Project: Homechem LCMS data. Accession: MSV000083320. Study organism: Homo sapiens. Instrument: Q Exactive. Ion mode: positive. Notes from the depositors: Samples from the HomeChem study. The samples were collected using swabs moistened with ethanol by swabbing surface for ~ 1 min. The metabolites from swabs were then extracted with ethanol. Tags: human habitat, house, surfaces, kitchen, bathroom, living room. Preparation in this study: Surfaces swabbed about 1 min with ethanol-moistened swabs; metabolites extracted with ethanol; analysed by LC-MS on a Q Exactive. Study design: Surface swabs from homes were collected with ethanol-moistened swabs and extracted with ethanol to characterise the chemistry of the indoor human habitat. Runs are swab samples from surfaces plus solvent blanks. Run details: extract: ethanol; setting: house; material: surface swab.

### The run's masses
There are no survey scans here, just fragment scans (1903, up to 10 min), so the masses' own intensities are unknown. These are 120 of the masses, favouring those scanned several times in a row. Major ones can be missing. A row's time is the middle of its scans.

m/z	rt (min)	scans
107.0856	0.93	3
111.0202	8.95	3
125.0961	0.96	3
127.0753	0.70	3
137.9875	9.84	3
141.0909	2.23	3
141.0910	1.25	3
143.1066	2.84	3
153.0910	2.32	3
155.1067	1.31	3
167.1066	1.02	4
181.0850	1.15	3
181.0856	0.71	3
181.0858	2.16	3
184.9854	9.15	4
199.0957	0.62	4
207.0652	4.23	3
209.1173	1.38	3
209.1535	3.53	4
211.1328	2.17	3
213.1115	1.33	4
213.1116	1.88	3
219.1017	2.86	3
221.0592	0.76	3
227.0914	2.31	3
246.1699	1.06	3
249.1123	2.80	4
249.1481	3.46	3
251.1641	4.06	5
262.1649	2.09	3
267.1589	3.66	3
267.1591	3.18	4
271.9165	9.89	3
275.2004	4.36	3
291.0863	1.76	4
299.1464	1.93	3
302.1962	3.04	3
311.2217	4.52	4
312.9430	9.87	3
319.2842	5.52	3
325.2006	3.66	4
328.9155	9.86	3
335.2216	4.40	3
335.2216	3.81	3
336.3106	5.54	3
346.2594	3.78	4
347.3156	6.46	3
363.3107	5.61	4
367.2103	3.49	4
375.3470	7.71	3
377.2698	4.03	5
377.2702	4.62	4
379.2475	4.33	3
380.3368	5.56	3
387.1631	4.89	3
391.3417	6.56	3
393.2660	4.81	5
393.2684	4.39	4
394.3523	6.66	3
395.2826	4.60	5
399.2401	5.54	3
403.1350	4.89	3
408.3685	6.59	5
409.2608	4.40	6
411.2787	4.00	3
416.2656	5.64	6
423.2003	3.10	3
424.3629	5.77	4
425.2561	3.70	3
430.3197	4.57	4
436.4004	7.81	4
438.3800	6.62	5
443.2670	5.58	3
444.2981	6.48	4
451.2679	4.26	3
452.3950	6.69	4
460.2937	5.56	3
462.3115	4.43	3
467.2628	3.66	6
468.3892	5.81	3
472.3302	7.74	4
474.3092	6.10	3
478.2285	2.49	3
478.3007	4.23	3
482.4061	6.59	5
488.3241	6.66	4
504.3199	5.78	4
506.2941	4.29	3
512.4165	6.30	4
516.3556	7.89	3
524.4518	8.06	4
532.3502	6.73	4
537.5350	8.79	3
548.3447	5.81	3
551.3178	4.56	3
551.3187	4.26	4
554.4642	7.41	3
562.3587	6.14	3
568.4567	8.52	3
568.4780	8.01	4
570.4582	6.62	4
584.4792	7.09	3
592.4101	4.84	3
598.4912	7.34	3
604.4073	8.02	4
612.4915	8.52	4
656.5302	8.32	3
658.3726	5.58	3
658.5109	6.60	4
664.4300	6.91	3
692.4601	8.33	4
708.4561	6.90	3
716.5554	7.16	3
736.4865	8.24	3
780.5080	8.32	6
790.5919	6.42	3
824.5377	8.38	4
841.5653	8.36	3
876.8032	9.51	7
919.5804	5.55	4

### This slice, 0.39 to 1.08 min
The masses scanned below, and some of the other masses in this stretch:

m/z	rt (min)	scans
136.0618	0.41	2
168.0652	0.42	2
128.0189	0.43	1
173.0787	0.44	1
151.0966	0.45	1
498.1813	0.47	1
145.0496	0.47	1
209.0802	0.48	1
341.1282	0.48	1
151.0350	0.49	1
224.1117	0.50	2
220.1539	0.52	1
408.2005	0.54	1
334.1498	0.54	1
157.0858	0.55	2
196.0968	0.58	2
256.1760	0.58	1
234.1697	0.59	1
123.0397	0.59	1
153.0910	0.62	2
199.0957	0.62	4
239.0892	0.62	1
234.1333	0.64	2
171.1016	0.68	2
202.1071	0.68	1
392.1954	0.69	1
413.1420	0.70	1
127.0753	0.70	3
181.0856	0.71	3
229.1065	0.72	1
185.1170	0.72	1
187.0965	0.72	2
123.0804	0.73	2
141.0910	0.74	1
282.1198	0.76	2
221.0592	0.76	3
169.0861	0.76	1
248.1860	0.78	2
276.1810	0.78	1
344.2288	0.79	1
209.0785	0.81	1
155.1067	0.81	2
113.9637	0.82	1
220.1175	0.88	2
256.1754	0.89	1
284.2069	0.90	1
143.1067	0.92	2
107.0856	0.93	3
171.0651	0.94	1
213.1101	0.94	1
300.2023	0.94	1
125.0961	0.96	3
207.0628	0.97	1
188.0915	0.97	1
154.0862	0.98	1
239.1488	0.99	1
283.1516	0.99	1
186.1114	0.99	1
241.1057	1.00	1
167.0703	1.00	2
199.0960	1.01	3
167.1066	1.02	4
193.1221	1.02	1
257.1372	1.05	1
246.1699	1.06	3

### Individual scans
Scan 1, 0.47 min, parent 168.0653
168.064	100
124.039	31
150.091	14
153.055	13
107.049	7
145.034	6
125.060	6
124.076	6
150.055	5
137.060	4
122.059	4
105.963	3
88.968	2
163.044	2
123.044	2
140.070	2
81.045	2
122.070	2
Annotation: Composition C8H10NO3+; not identified further. May be an in-source fragment. (p = 0.99).
Assigned peaks:
168.064: C8H10NO3+ (precursor)
150.055: C8H8NO2+ (H2O lost)
140.070: C7H10NO2+ (CO lost)
125.060: C7H9O2+ (HNCO lost)
124.076: C7H10NO+ (CO2 lost)
124.039: C6H6NO2+ (C2H4O lost)
123.044: C7H7O2+ (CH3NO lost)
122.059: C7H8NO+ (CH2O2 lost)
107.049: C7H7O+ (CH3NO2 lost)

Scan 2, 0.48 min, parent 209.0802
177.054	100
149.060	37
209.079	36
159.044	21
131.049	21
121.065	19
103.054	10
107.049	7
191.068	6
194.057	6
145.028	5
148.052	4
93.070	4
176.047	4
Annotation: Composition C11H13O4+; not identified further. (p = 1.00).
Assigned peaks:
209.079: C11H13O4+ (precursor)
177.054: C10H9O3+ (CH4O lost)
159.044: C10H7O2+
149.060: C9H9O2+ (C2H4O2 lost)
145.028: C9H5O2+
131.049: C9H7O+ (C2H6O3 lost)
121.065: C8H9O+ (C3H4O3 lost)
107.049: C7H7O+
103.054: C8H7+

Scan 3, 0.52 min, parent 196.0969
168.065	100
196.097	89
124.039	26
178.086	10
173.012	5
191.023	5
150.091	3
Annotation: Composition C10H14NO3+; not identified further. (p = 1.00).
Assigned peaks:
196.097: C10H14NO3+ (precursor)
178.086: C10H12NO2+ (H2O lost)
168.065: C8H10NO3+ (C2H4 lost)
124.039: C6H6NO2+ (C4H8O lost)

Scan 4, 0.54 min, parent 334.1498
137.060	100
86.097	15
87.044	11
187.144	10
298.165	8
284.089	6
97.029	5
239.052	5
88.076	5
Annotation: Tentatively vanilloloside, COc1cc(CO)ccc1OC1OC(CO)C(O)C(O)C1O or a related isomer (C14H20O8, [M+NH4]+). (p = 0.64).
Possible structures for C14H20O8 [M+NH4]+ (probability):
vanilloloside, COc1cc(CO)ccc1OC1OC(CO)C(O)C(O)C1O: 22%
other: 78%
Assigned peaks:
137.060: C8H9O2+
97.029: C5H5O2+
87.044: C4H7O2+

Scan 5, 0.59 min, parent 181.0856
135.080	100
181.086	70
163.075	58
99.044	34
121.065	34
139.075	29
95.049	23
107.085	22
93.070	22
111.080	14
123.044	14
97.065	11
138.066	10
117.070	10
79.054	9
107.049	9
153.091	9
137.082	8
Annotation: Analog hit: 3,4-dihydroxyphenylglycol | OCC(O)c1ccc(O)c(O)c1 | [M+H-H2O]+ | delta +28.0313 | +C2H4. Ion formula C10H13O3+. Treat the relationship as a lead only.
Assigned peaks:
181.086: C10H13O3+ (precursor)
163.075: C10H11O2+ (H2O lost)
153.091: C9H13O2+ (CO lost)
139.075: C8H11O2+ (C2H2O lost)
135.080: C9H11O+ (CH2O2 lost)
123.044: C7H7O2+ (C3H6O lost)
121.065: C8H9O+ (C2H4O2 lost)
111.080: C7H11O+ (C3H2O2 lost)
107.085: C8H11+ (C2H2O3 lost)
107.049: C7H7O+ (C3H6O2 lost)
97.065: C6H9O+ (C4H4O2 lost)
95.049: C6H7O+ (C4H6O2 lost)
93.070: C7H9+ (C3H4O3 lost)
79.054: C6H7+

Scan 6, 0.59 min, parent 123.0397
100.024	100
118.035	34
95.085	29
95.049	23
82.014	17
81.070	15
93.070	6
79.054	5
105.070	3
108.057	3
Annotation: Likely magnesium adduct ion: MgC4H7N2O+. (p = 0.92)

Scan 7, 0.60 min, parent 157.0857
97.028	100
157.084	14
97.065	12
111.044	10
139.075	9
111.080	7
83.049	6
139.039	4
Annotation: Composition C8H13O3+; not identified further. (p = 1.00).
Assigned peaks:
157.084: C8H13O3+ (precursor)
139.075: C8H11O2+ (H2O lost)
111.080: C7H11O+ (CH2O2 lost)
111.044: C6H7O2+ (C2H6O lost)
97.065: C6H9O+ (C2H4O2 lost)
97.028: C5H5O2+ (C3H8O lost)
83.049: C5H7O+ (C3H6O2 lost)

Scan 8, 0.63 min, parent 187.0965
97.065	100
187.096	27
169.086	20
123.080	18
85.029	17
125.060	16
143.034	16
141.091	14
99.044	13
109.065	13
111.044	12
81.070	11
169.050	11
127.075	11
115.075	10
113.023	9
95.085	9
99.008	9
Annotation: Composition C9H15O4+; not identified further. (p = 1.00).
Assigned peaks:
187.096: C9H15O4+ (precursor)
169.086: C9H13O3+ (H2O lost)
143.034: C6H7O4+ (C3H8 lost)
141.091: C8H13O2+ (CH2O2 lost)
127.075: C7H11O2+ (C2H4O2 lost)
125.060: C7H9O2+ (C2H6O2 lost)
123.080: C8H11O+ (CH2O2 + H2O lost)
115.075: C6H11O2+ (C3H4O2 lost)
113.023: C5H5O3+ (C4H10O lost)
111.044: C6H7O2+ (C3H8O2 lost)
109.065: C7H9O+ (C2H6O3 lost)
99.044: C5H7O2+ (C4H8O2 lost)
99.008: C4H3O3+ (C5H12O lost)
97.065: C6H9O+ (C3H6O3 lost)
95.085: C7H11+ (C2H4O4 lost)
85.029: C4H5O2+
81.070: C6H9+

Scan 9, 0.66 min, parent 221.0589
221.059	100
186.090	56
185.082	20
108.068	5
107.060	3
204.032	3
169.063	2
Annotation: Composition C10H10ClN4+; not identified further. (p = 1.00).
Assigned peaks:
221.059: C10H10ClN4+ (precursor)
204.032: C10H7ClN3+ (NH3 lost)
186.090: C10H10N4+•
185.082: C10H9N4+ (HCl lost)
107.060: C6H7N2+

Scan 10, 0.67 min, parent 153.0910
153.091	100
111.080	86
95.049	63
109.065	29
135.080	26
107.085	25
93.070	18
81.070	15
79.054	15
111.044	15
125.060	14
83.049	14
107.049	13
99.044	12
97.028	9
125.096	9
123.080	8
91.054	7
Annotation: Composition C9H13O2+; not identified further. (p = 1.00).
Assigned peaks:
153.091: C9H13O2+ (precursor)
135.080: C9H11O+ (H2O lost)
125.096: C8H13O+ (CO lost)
125.060: C7H9O2+ (C2H4 lost)
123.080: C8H11O+ (CH2O lost)
111.080: C7H11O+ (C2H2O lost)
111.044: C6H7O2+ (C3H6 lost)
109.065: C7H9O+ (C2H4O lost)
107.085: C8H11+ (CH2O2 lost)
107.049: C7H7O+ (C2H6O lost)
99.044: C5H7O2+ (C4H6 lost)
97.028: C5H5O2+ (C4H8 lost)
95.049: C6H7O+ (C3H6O lost)
93.070: C7H9+ (C2H4O2 lost)
91.054: C7H7+ (C2H6O2 lost)
83.049: C5H7O+ (C4H6O lost)
81.070: C6H9+ (C3H4O2 lost)
79.054: C6H7+ (C3H6O2 lost)

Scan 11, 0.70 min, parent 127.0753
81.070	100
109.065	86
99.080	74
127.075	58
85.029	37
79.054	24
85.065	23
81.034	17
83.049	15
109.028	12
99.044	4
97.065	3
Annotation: Composition C7H11O2+; not identified further. (p = 1.00).
Assigned peaks:
127.075: C7H11O2+ (precursor)
109.065: C7H9O+ (H2O lost)
99.080: C6H11O+ (CO lost)
99.044: C5H7O2+ (C2H4 lost)
85.065: C5H9O+ (C2H2O lost)
85.029: C4H5O2+ (C3H6 lost)
83.049: C5H7O+ (C2H4O lost)
81.070: C6H9+ (CH2O2 lost)
81.034: C5H5O+ (C2H6O lost)
79.054: C6H7+ (CH4O2 lost)

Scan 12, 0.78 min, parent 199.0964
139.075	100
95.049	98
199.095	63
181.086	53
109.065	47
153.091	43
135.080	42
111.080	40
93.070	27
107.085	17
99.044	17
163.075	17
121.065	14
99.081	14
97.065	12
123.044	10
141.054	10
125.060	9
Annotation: Likely formula C10H14O4 ([M+H]+, ion C10H15O4+). (p = 0.87).
Assigned peaks:
199.095: C10H15O4+ (precursor)
181.086: C10H13O3+ (H2O lost)
163.075: C10H11O2+ (2 H2O lost)
153.091: C9H13O2+ (CH2O2 lost)
141.054: C7H9O3+ (C3H6O lost)
139.075: C8H11O2+ (C2H4O2 lost)
135.080: C9H11O+ (CH2O2 + H2O lost)
125.060: C7H9O2+ (C3H6O2 lost)
123.044: C7H7O2+ (C3H8O2 lost)
121.065: C8H9O+ (C2H6O3 lost)
111.080: C7H11O+ (C3H4O3 lost)
109.065: C7H9O+ (C3H6O3 lost)
107.085: C8H11+ (C2H4O4 lost)
99.081: C6H11O+
99.044: C5H7O2+
97.065: C6H9O+
95.049: C6H7O+
93.070: C7H9+

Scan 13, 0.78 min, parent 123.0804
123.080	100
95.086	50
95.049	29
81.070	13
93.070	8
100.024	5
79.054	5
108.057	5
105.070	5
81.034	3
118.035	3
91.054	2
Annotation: Composition C8H11O+; not identified further. (p = 1.00).
Assigned peaks:
123.080: C8H11O+ (precursor)
105.070: C8H9+ (H2O lost)
95.086: C7H11+ (CO lost)
95.049: C6H7O+ (C2H4 lost)
93.070: C7H9+ (CH2O lost)
81.070: C6H9+ (C2H2O lost)
81.034: C5H5O+ (C3H6 lost)
79.054: C6H7+ (C2H4O lost)

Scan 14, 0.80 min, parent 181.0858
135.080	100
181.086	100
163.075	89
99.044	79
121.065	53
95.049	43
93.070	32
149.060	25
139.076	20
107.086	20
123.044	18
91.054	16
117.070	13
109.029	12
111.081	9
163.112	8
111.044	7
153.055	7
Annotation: Composition C10H13O3+; not identified further. (p = 1.00).
Assigned peaks:
181.086: C10H13O3+ (precursor)
163.075: C10H11O2+ (H2O lost)
153.055: C8H9O3+ (C2H4 lost)
149.060: C9H9O2+ (CH4O lost)
139.076: C8H11O2+ (C2H2O lost)
135.080: C9H11O+ (CH2O2 lost)
123.044: C7H7O2+ (C3H6O lost)
121.065: C8H9O+ (C2H4O2 lost)
117.070: C9H9+ (CH2O2 + H2O lost)
111.081: C7H11O+ (C3H2O2 lost)
111.044: C6H7O2+ (C4H6O lost)
109.029: C6H5O2+ (C4H8O lost)
107.086: C8H11+ (C2H2O3 lost)
99.044: C5H7O2+ (C5H6O lost)
95.049: C6H7O+ (C4H6O2 lost)
93.070: C7H9+ (C3H4O3 lost)
91.054: C7H7+ (C3H6O3 lost)

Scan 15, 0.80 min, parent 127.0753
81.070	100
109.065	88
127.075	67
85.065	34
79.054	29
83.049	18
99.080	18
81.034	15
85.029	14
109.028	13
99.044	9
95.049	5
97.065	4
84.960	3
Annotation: Composition C7H11O2+; not identified further. (p = 1.00).
Assigned peaks:
127.075: C7H11O2+ (precursor)
109.065: C7H9O+ (H2O lost)
99.080: C6H11O+ (CO lost)
99.044: C5H7O2+ (C2H4 lost)
95.049: C6H7O+ (CH4O lost)
85.065: C5H9O+ (C2H2O lost)
85.029: C4H5O2+ (C3H6 lost)
83.049: C5H7O+ (C2H4O lost)
81.070: C6H9+ (CH2O2 lost)
81.034: C5H5O+ (C2H6O lost)
79.054: C6H7+ (CH4O2 lost)

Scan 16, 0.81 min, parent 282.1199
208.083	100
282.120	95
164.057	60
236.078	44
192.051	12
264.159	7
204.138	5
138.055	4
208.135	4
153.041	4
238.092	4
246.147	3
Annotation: Likely formula C11H15N5O4 ([M+H]+, ion C11H16N5O4+). (p = 0.94). Class: Imidazopyrimidines.
Assigned peaks:
282.120: C11H16N5O4+ (precursor)
236.078: C9H10N5O3+ (C2H6O lost)
208.083: C8H10N5O2+ (C3H6O2 lost)
192.051: C7H6N5O2+ (C4H10O2 lost)
164.057: C6H6N5O+
138.055: C7H8NO2+

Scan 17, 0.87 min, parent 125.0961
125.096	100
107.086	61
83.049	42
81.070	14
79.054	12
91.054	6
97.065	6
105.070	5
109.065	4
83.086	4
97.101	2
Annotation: Composition C8H13O+; not identified further. (p = 1.00). Class: Organooxygen compounds.
Assigned peaks:
125.096: C8H13O+ (precursor)
109.065: C7H9O+ (CH4 lost)
107.086: C8H11+ (H2O lost)
97.065: C6H9O+ (C2H4 lost)
91.054: C7H7+
83.086: C6H11+ (C2H2O lost)
83.049: C5H7O+ (C3H6 lost)
81.070: C6H9+ (C2H4O lost)
79.054: C6H7+ (C2H6O lost)

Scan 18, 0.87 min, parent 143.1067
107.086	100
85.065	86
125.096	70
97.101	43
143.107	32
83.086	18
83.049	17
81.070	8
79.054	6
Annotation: Likely formula C8H14O2 ([M+H]+, ion C8H15O2+). (p = 0.80).
Assigned peaks:
143.107: C8H15O2+ (precursor)
125.096: C8H13O+ (H2O lost)
107.086: C8H11+ (2 H2O lost)
97.101: C7H13+ (CH2O2 lost)
85.065: C5H9O+ (C3H6O lost)
83.086: C6H11+ (C2H4O2 lost)
83.049: C5H7O+ (C3H8O lost)
81.070: C6H9+ (C2H6O2 lost)
79.054: C6H7+

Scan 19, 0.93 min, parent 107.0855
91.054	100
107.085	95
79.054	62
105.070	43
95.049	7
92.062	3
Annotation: Appears at about the same time as scan 18, and the two masses fit one molecule, C8H14O2, as [M+H]+ there and [M+H-2H2O]+ here. That would make the ion C8H11+.
Possible structures for C8H12O [M+H-H2O]+ (probability):
2,5-dimethylcyclohexa-2,4-dien-1-ol, CC1=CC=C(C)C(O)C1: 7%
1,5-dimethylcyclohexa-2,4-dien-1-ol, CC1=CC=CC(C)(O)C1: 6%
1,4-dimethylcyclohexa-2,4-dien-1-ol, CC1=CCC(C)(O)C=C1: 5%
other: 82%
Assigned peaks:
107.085: C8H11+ (precursor)
91.054: C7H7+ (CH4 lost)
79.054: C6H7+ (C2H4 lost)

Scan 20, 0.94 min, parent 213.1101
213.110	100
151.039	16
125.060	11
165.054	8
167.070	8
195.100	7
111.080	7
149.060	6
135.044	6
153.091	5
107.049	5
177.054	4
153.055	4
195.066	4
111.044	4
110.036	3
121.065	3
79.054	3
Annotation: Ion formula probably C9H18NaO4+. A better scan would help confirm this.

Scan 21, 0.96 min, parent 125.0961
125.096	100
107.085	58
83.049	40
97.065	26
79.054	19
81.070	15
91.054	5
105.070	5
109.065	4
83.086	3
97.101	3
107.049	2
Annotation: Comes out with scan 18, and the two masses fit one molecule, C8H14O2, as [M+H]+ there and [M+H-H2O]+ here. The ion is then C8H13O+.
Assigned peaks:
125.096: C8H13O+ (precursor)
109.065: C7H9O+ (CH4 lost)
107.085: C8H11+ (H2O lost)
97.101: C7H13+ (CO lost)
97.065: C6H9O+ (C2H4 lost)
91.054: C7H7+
83.086: C6H11+ (C2H2O lost)
83.049: C5H7O+ (C3H6 lost)
81.070: C6H9+ (C2H4O lost)
79.054: C6H7+ (C2H6O lost)

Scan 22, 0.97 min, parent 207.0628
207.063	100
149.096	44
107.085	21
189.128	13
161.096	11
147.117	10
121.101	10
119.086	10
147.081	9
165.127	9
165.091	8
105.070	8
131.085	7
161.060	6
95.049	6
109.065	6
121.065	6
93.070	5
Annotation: Ion formula probably C9H12NaO4+. Another ion of the same compound would help confirm this.

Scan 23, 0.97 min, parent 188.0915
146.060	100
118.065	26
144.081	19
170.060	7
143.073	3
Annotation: Ion formula probably C8H14NO4+. Another ion of the same compound would help confirm this. Some main peaks are unassigned, so the spectrum may be mixed.

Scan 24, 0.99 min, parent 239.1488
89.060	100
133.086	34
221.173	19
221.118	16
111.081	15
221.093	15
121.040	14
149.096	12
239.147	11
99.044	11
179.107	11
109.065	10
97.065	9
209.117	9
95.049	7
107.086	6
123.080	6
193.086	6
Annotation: Tentatively pentaethylene glycol, OCCOCCOCCOCCOCCO or a related isomer (C10H22O6, [M+H]+). (p = 0.65).
Possible structures for C10H22O6 [M+H]+ (probability):
pentaethylene glycol, OCCOCCOCCOCCOCCO: 43%
other: 57%
Assigned peaks:
239.147: C10H23O6+ (precursor)
149.096: C10H13O+
133.086: C6H13O3+
123.080: C8H11O+
111.081: C7H11O+
109.065: C7H9O+
107.086: C8H11+
99.044: C5H7O2+
97.065: C6H9O+
95.049: C6H7O+
89.060: C4H9O2+

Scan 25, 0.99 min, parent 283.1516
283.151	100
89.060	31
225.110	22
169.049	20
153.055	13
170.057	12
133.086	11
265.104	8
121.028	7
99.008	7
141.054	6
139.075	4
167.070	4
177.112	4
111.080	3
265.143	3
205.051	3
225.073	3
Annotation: Ion formula probably C13H24NaO5+. A better scan would help confirm this. (p = 0.81).
Assigned peaks:
283.151: C13H24NaO5+ (precursor)
225.110: C10H18NaO4+ (C3H6O lost)
225.073: C9H14NaO5+ (C4H10 lost)
177.112: C8H17O4+
153.055: C8H9O3+
141.054: C7H9O3+
139.075: C8H11O2+
133.086: C6H13O3+
121.028: C7H5O2+
111.080: C7H11O+
99.008: C4H3O3+
89.060: C4H9O2+

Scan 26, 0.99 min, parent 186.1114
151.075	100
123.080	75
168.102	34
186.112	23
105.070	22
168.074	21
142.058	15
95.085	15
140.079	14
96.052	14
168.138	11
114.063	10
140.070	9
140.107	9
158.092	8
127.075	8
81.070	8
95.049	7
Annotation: Mass differences fit H2O + NH3 to 151.075. Small ions: 158.092 C6H12N3O2+, 140.107 C8H14NO+, 127.075 C7H11O2+, 123.080 C8H11O+, 95.085 C7H11+, 95.049 C6H7O+, 81.070 C6H9+.

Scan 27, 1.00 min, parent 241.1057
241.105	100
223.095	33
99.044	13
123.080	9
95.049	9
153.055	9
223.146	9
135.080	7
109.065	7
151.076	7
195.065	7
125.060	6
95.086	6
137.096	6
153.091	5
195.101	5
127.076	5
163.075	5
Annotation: Ion formula probably C10H18NaO5+. Another ion of the same compound would help confirm this. (p = 0.56).
Assigned peaks:
241.105: C10H18NaO5+ (precursor)
223.095: C10H16NaO4+ (H2O lost)
163.075: C10H11O2+
153.091: C9H13O2+
153.055: C8H9O3+
151.076: C9H11O2+
137.096: C9H13O+
135.080: C9H11O+
127.076: C7H11O2+
125.060: C7H9O2+
123.080: C8H11O+
109.065: C7H9O+
99.044: C5H7O2+
95.086: C7H11+
95.049: C6H7O+

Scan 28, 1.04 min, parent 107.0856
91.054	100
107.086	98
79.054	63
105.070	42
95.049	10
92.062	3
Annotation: Comes out with scan 18, and the two masses fit one molecule, C8H14O2, as [M+H]+ there and [M+H-2H2O]+ here. So this ion is probably C8H11+.
Assigned peaks:
107.086: C8H11+ (precursor)
91.054: C7H7+ (CH4 lost)
79.054: C6H7+ (C2H4 lost)

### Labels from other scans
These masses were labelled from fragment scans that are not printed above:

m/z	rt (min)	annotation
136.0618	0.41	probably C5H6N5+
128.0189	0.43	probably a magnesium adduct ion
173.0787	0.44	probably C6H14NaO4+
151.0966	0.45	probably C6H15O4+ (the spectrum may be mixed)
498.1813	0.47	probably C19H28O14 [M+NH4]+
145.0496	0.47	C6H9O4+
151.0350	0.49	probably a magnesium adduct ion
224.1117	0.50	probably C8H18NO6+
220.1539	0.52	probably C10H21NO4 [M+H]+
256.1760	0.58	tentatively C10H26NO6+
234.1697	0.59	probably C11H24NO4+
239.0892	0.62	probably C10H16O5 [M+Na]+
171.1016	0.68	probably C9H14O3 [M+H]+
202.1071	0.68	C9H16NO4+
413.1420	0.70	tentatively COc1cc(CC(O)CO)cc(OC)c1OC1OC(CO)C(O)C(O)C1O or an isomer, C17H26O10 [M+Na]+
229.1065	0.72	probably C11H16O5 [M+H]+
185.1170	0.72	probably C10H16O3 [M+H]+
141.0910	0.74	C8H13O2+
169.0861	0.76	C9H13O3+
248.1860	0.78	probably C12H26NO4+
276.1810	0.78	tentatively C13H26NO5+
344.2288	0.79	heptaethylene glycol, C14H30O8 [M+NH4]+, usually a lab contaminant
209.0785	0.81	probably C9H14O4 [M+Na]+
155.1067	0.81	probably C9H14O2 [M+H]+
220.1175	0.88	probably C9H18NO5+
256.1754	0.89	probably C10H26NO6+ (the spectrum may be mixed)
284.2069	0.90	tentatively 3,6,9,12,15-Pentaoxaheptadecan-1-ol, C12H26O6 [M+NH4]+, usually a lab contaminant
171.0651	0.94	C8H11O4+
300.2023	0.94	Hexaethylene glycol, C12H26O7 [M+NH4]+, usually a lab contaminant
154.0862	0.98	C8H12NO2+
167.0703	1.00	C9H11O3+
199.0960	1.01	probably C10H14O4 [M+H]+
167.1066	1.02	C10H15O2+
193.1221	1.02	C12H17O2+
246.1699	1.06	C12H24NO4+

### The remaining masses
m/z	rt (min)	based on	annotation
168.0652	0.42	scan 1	C8H10NO3+
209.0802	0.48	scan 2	C11H13O4+
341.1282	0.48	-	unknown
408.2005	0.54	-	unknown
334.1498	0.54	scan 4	tentatively vanilloloside or an isomer, C14H20O8 [M+NH4]+
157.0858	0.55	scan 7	C8H13O3+
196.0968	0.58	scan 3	C10H14NO3+
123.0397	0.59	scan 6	probably a magnesium adduct ion
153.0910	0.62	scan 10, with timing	probably [M+H-H2O]+ of the molecule that gives 171.1016 (C9H14O3)
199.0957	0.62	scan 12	probably C10H14O4 [M+H]+
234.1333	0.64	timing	probably [M+NH4]+ of the molecule that gives 239.0892 (C10H16O5)
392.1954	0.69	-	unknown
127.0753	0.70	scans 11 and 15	C7H11O2+
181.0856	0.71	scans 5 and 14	C10H13O3+
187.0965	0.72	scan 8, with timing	probably [M+H]+ of the molecule that gives 209.0785 (C9H14O4)
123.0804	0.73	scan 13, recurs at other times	C8H11O+ (perhaps background, or a peak's tail)
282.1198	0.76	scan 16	probably C11H15N5O4 [M+H]+
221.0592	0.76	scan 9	C10H10ClN4+
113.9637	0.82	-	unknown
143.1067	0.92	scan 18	probably C8H14O2 [M+H]+
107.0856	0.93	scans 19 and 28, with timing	probably [M+H-2H2O]+ of the molecule that gives 143.1067 (C8H14O2)
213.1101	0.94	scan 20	tentatively C9H18NaO4+
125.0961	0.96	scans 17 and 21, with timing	probably [M+H-H2O]+ of the molecule that gives 143.1067 (C8H14O2)
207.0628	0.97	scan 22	tentatively C9H12NaO4+
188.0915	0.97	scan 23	tentatively C8H14NO4+ (the spectrum may be mixed)
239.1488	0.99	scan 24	tentatively pentaethylene glycol or an isomer, C10H22O6 [M+H]+, usually a lab contaminant
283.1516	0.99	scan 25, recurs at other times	tentatively C13H24NaO5+ (perhaps background, or a peak's tail)
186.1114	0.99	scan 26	unknown
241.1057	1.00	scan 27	tentatively C10H18NaO5+
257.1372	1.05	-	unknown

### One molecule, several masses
- At 0.62 min, 2 masses probably come from one molecule, C10H16O5: 239.0892 [M+Na]+ and 234.1333 [M+NH4]+.
- At 0.68 min, 2 masses probably come from one molecule, C9H14O3: 171.1016 [M+H]+ and 153.0910 [M+H-H2O]+.
- At 0.81 min, 2 masses probably come from one molecule, C9H14O4: 209.0785 [M+Na]+ and 187.0965 [M+H]+.
- At 0.92 min, 3 masses probably come from one molecule, C8H14O2: 143.1067 [M+H]+, 125.0961 [M+H-H2O]+ and 107.0856 [M+H-2H2O]+.